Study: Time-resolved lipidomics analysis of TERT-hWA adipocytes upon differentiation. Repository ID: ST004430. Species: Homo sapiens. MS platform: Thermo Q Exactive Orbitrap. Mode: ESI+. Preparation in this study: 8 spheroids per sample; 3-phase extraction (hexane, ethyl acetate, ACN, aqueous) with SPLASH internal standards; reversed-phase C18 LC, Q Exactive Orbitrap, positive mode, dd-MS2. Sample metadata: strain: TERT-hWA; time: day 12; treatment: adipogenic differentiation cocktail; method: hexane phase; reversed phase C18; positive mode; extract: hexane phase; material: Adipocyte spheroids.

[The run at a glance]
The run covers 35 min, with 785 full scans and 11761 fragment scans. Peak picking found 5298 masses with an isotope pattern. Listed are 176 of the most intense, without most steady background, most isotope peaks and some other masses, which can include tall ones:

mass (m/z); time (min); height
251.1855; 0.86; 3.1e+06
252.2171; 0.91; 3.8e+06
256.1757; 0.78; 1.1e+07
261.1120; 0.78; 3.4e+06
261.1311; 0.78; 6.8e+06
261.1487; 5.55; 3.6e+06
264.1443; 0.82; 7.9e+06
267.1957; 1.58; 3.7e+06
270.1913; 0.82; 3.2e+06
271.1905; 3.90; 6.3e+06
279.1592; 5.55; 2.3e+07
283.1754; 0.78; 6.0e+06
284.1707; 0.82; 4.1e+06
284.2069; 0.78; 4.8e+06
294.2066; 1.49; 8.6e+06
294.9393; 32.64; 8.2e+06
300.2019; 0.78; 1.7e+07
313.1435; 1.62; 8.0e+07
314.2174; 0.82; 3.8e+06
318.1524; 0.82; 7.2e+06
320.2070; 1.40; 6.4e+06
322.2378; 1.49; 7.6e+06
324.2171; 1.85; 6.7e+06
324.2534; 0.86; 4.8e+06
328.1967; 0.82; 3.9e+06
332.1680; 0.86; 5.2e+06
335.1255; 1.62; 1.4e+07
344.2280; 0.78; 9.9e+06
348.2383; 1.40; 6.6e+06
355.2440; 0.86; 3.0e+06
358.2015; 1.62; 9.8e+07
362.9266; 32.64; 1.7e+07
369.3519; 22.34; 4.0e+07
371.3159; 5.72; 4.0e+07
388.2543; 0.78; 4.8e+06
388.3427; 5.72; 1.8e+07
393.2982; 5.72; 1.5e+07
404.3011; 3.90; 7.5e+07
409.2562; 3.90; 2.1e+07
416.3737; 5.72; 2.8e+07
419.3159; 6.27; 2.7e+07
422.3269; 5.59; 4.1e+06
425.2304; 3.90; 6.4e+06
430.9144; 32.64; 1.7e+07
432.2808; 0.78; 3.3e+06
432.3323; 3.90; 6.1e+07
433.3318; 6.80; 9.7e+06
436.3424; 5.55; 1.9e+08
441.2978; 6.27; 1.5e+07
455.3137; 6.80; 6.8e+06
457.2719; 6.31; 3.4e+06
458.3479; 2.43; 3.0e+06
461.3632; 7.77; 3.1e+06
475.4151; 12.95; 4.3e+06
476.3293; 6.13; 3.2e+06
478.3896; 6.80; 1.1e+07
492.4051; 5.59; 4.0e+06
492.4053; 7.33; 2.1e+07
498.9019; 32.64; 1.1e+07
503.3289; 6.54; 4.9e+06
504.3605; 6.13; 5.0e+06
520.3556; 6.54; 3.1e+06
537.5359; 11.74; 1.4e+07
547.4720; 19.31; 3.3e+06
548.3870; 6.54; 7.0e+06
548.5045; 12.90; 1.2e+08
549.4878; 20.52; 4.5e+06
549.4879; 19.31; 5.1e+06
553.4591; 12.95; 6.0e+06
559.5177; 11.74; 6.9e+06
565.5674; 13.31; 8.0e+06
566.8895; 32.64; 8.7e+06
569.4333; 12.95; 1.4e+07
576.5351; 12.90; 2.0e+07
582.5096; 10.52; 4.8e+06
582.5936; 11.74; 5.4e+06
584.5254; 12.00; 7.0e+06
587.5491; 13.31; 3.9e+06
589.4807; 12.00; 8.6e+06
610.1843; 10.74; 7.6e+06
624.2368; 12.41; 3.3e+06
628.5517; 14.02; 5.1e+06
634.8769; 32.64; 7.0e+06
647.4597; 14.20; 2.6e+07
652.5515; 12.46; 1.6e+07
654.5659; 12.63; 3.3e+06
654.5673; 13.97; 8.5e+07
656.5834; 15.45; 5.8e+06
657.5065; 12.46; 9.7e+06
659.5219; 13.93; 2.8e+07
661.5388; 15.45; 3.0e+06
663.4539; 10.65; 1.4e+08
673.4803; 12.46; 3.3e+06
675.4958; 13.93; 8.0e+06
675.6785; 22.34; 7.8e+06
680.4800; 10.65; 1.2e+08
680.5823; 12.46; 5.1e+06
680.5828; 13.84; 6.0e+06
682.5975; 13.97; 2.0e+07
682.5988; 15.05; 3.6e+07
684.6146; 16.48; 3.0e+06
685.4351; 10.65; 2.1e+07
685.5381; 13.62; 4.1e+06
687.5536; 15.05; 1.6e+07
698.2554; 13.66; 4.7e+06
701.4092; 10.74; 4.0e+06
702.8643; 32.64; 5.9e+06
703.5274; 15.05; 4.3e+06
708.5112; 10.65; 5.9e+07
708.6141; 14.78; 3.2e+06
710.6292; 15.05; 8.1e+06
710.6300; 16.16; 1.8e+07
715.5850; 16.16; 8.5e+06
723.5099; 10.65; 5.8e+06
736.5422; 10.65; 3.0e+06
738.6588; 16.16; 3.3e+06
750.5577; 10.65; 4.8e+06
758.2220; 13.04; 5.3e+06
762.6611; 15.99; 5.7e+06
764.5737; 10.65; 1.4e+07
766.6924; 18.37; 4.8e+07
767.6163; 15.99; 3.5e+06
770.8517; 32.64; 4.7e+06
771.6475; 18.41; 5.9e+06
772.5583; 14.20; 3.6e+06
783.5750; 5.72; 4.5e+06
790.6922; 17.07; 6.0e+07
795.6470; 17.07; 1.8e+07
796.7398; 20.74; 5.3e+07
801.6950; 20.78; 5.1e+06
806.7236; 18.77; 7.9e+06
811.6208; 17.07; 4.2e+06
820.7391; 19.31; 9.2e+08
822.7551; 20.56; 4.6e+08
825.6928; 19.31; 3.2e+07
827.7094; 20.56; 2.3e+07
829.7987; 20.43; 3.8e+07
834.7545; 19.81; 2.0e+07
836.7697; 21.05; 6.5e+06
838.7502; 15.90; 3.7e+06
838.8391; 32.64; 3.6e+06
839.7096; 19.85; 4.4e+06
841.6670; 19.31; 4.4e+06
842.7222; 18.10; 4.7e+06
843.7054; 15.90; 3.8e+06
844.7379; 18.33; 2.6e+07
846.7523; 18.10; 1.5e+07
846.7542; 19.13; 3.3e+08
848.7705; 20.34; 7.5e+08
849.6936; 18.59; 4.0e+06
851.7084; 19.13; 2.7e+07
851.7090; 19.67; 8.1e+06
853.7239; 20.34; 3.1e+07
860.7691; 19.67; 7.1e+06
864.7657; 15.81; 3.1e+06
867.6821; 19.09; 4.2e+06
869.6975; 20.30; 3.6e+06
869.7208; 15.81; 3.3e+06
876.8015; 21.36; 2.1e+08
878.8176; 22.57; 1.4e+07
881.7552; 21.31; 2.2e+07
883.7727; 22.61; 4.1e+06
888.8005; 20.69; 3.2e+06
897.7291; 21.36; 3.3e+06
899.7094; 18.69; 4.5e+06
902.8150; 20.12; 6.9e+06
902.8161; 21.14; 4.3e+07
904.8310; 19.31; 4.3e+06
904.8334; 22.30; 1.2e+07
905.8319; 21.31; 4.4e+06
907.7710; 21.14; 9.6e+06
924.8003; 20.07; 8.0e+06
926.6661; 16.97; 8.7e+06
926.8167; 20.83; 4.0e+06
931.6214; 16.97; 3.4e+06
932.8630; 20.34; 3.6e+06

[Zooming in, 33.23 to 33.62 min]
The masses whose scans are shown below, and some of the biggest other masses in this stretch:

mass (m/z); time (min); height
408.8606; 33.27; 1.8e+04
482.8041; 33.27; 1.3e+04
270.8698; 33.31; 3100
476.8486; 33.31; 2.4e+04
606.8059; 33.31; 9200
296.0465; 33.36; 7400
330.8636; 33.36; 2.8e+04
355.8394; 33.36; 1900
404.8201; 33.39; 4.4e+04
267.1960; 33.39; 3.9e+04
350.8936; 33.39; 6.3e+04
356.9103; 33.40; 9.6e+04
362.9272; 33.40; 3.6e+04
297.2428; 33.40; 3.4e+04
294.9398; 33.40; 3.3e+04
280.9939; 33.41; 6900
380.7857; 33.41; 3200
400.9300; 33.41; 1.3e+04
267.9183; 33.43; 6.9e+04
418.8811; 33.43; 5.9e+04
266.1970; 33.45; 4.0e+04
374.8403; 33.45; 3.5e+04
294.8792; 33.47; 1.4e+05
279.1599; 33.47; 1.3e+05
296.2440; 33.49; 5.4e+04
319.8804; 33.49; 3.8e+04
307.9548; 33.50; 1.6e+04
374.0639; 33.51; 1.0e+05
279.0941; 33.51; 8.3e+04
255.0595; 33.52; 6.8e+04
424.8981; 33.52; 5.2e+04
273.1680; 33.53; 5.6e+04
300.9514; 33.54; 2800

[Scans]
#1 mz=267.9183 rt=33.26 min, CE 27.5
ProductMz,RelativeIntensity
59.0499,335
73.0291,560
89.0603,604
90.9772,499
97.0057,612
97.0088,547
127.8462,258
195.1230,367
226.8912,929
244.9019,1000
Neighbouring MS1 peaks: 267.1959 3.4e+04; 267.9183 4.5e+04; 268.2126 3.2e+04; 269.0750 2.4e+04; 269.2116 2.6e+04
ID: Likely inorganic or metal-containing ion. This scan alone may not settle the call. (p = 0.78) The spectrum may be mixed.

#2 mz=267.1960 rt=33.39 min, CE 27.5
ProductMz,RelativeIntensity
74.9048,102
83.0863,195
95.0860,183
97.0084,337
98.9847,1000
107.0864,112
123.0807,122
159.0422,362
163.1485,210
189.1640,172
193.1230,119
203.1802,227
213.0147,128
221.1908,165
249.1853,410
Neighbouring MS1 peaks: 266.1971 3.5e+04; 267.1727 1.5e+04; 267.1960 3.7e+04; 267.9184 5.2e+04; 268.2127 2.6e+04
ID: Mass differences fit H2O to 249.1853. C16H27O3+; most likely C16H26O3 as [M+H]+. No structure assigned. The spectrum may be mixed.

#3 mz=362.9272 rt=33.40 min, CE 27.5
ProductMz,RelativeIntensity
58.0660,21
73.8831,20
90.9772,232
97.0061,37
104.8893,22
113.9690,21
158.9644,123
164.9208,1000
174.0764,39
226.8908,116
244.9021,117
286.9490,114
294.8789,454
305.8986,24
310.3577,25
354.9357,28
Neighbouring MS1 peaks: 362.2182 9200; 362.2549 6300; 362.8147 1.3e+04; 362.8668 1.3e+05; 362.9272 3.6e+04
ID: Likely salt cluster ion. (p = 0.80) The spectrum may be mixed.

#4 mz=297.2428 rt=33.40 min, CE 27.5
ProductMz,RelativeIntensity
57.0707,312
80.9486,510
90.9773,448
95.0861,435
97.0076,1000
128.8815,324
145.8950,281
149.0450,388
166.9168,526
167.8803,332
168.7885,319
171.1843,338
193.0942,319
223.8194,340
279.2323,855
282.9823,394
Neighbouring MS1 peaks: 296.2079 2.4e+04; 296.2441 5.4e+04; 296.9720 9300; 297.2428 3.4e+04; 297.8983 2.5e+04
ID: Mass differences fit H2O to 279.2323. Fragment formulas: 279.2323 C18H31O2+, 95.0861 C7H11+, 57.0707 C4H9+. Tentative composition C18H33O3+. Much of the strong signal is not assigned to this ion. The spectrum may be mixed.

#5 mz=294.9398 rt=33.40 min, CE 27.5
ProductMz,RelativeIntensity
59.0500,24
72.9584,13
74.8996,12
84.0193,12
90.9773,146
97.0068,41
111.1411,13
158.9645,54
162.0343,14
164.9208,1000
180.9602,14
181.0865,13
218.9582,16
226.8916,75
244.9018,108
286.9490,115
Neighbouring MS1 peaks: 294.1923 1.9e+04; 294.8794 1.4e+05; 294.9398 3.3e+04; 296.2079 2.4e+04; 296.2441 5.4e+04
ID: Likely salt cluster ion. (p = 0.80) The spectrum may be mixed.

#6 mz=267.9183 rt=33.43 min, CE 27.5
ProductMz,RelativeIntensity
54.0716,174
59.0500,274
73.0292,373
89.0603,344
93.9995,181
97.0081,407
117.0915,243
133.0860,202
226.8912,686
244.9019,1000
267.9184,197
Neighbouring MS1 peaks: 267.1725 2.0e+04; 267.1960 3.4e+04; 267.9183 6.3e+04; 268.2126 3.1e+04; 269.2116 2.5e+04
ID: Likely inorganic or metal-containing ion. This scan alone may not settle the call. (p = 0.78) The spectrum may be mixed.

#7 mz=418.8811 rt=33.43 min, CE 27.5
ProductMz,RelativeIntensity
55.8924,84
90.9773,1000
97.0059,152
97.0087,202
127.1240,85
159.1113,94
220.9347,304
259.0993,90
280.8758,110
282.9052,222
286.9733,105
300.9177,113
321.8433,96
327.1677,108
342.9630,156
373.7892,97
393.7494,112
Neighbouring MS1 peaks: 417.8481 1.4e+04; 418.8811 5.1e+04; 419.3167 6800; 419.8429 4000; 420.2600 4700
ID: Likely inorganic or metal-containing ion. (p = 0.80)

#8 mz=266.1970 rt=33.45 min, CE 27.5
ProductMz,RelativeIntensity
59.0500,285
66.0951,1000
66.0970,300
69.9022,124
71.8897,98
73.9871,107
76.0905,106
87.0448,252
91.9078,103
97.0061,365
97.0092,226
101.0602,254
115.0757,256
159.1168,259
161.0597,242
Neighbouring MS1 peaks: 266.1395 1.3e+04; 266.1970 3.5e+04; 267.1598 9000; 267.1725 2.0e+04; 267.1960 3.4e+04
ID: Small ions: 59.0500 C3H7O+. The spectrum may be mixed.

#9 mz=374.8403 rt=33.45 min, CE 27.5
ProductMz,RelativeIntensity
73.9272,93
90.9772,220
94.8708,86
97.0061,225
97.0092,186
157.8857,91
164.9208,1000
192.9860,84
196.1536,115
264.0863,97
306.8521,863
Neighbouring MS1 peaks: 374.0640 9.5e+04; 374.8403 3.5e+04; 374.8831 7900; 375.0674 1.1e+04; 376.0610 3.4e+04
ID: Likely inorganic or metal-containing ion. (p = 0.80) The spectrum may be mixed.

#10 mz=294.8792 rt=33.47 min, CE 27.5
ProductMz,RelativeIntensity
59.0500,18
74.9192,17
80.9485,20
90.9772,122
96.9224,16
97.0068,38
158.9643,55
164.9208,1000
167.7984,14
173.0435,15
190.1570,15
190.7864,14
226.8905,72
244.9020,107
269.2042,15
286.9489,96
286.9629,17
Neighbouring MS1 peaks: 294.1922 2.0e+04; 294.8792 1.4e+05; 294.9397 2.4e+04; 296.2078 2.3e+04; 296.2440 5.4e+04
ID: Likely inorganic or metal-containing ion. (p = 0.80)

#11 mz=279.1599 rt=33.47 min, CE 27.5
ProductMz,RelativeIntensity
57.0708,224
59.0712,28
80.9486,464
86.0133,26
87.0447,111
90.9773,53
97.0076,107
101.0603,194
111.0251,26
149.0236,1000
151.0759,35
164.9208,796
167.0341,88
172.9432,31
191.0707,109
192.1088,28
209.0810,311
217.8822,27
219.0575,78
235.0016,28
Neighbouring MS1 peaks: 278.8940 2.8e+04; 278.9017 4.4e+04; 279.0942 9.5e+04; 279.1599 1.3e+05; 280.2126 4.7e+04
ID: Fragments: 209.0810 C11H13O4+, 149.0236 C8H5O3+, 101.0603 C5H9O2+, 57.0708 C4H9+. Tentative composition C16H23O4+. (p = 0.79) The spectrum may be mixed.
Chance of each structure for C16H22O4 [M+H]+:
Diisobutyl phthalate, CC(C)COC(=O)c1ccccc1C(=O)OCC(C)C: 13%
not listed: 87%

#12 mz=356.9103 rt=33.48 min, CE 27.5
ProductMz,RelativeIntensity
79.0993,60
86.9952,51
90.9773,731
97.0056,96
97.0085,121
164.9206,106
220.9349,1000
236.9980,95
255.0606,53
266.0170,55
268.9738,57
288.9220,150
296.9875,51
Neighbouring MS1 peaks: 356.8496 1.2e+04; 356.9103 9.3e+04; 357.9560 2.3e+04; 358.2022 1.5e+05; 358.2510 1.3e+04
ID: Likely inorganic or metal-containing ion. This scan alone may not settle the call. (p = 0.78)

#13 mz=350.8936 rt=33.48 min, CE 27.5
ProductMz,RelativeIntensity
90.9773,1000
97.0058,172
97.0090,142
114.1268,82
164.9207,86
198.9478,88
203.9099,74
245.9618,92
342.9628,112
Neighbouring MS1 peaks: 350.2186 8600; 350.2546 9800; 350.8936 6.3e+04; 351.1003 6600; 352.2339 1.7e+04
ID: Likely inorganic or metal-containing ion. This scan alone may not settle the call. (p = 0.78)

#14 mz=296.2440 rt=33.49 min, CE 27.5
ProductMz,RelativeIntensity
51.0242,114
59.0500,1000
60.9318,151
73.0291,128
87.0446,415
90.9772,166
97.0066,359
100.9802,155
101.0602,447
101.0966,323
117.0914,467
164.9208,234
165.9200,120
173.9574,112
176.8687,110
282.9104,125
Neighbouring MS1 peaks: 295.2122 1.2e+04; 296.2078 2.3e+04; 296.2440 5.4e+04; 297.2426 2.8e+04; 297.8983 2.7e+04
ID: Tentative composition C14H34NO5+. The call may need more than this one scan. (p = 0.57) The spectrum may be mixed.

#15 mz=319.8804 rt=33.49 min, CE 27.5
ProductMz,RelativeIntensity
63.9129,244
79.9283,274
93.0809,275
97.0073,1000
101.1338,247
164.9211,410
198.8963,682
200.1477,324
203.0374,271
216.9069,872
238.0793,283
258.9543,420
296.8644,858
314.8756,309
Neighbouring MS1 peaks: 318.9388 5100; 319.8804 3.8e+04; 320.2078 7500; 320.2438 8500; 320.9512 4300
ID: Likely inorganic or metal-containing ion. (p = 0.80) The spectrum may be mixed.

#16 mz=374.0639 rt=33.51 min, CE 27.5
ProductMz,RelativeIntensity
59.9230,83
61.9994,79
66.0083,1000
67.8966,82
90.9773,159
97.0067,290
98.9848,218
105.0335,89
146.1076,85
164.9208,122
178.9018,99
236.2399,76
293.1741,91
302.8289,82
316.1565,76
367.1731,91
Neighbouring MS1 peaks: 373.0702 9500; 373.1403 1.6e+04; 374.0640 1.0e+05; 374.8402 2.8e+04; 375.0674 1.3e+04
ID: Likely inorganic or metal-containing ion. This scan alone may not settle the call. (p = 0.78)

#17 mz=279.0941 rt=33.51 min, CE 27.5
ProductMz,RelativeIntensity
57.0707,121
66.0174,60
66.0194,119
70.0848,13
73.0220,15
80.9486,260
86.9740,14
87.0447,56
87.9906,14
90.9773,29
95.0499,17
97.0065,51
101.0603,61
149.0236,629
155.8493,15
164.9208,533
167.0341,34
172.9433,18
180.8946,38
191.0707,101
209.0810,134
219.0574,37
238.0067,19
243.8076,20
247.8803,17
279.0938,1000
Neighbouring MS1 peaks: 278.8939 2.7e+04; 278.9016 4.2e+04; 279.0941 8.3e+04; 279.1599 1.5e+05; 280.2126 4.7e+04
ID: Tentative composition C18H16OP+. Much of the strong signal is not assigned to this ion. The spectrum may be mixed.

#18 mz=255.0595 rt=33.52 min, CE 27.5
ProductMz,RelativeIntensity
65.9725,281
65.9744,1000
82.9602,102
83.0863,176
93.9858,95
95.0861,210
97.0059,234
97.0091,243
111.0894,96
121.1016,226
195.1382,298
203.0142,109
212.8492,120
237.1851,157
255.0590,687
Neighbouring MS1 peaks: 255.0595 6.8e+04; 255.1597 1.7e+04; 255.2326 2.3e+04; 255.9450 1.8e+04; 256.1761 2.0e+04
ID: Unknown. The spectrum may be mixed.

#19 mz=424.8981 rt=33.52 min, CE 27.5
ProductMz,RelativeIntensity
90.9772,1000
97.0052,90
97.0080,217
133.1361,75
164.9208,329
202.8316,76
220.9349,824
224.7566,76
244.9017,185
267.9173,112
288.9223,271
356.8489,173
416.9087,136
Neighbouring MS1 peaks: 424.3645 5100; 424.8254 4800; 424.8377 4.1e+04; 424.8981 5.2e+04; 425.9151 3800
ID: Likely inorganic or metal-containing ion. This scan alone may not settle the call. (p = 0.78) The spectrum may be mixed.

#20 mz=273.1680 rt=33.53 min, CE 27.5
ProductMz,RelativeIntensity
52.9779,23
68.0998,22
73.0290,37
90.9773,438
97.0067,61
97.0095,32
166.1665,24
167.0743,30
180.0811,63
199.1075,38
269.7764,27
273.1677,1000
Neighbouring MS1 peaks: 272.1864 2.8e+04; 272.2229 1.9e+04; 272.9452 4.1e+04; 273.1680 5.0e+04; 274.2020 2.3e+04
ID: Likely inorganic or metal-containing ion. This scan alone may not settle the call. (p = 0.78) The spectrum may be mixed.

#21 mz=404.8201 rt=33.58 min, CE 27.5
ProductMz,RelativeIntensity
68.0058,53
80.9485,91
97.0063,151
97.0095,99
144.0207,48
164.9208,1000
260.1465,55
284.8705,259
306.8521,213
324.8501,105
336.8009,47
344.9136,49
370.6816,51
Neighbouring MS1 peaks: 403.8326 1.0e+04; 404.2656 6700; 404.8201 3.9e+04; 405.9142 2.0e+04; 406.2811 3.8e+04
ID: Likely inorganic or metal-containing ion. (p = 0.80)

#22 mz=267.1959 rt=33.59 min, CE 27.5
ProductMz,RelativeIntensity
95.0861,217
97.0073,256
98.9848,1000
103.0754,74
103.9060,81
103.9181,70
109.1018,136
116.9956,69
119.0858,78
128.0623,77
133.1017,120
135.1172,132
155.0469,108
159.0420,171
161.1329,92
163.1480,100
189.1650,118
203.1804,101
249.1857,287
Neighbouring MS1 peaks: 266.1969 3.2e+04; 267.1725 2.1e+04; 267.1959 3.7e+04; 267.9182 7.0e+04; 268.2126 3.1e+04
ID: Assigned product ions: 249.1857 C16H25O2+, 189.1650 C14H21+, 135.1172 C10H15+, 133.1017 C10H13+, 109.1018 C8H13+, 95.0861 C7H11+. C16H27O3+; most likely C16H26O3 as [M+H]+. No structure assigned. Much of the strong signal is not assigned to this ion. The spectrum may be mixed.

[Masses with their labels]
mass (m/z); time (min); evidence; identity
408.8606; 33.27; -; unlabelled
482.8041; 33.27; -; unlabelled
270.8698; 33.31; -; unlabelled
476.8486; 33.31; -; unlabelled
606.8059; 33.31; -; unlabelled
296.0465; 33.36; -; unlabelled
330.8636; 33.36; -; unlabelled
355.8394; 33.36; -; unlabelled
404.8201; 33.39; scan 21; probably an inorganic or metal-containing ion
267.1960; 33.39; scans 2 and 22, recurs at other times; probably C16H26O3 [M+H]+ (the spectrum may be mixed) (perhaps background, or a peak's tail)
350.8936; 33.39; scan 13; probably an inorganic or metal-containing ion
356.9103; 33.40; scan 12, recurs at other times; probably an inorganic or metal-containing ion (perhaps background, or a peak's tail)
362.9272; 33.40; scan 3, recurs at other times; probably a salt cluster ion (perhaps background, or a peak's tail)
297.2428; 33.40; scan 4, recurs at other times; tentatively C18H33O3+ (the spectrum may be mixed) (perhaps background, or a peak's tail)
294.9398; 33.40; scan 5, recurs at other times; probably a salt cluster ion (perhaps background, or a peak's tail)
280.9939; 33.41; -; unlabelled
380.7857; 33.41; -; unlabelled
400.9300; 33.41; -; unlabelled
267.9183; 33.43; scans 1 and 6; probably an inorganic or metal-containing ion
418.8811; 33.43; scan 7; probably an inorganic or metal-containing ion
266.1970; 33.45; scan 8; unlabelled
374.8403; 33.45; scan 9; probably an inorganic or metal-containing ion
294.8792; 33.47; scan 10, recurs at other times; probably an inorganic or metal-containing ion (perhaps background, or a peak's tail)
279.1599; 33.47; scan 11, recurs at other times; tentatively C16H23O4+ (the spectrum may be mixed) (perhaps background, or a peak's tail)
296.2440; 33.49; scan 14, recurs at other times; tentatively C14H34NO5+ (the spectrum may be mixed) (perhaps background, or a peak's tail)
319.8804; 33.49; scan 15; probably an inorganic or metal-containing ion
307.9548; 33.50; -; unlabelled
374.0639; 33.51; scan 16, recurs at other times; probably an inorganic or metal-containing ion (perhaps background, or a peak's tail)
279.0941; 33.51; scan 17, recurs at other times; tentatively C18H16OP+ (the spectrum may be mixed) (perhaps background, or a peak's tail)
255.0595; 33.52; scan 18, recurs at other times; unlabelled (perhaps background, or a peak's tail)
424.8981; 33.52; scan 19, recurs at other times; probably an inorganic or metal-containing ion (perhaps background, or a peak's tail)
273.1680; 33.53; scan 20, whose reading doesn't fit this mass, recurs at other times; unlabelled (perhaps background, or a peak's tail)
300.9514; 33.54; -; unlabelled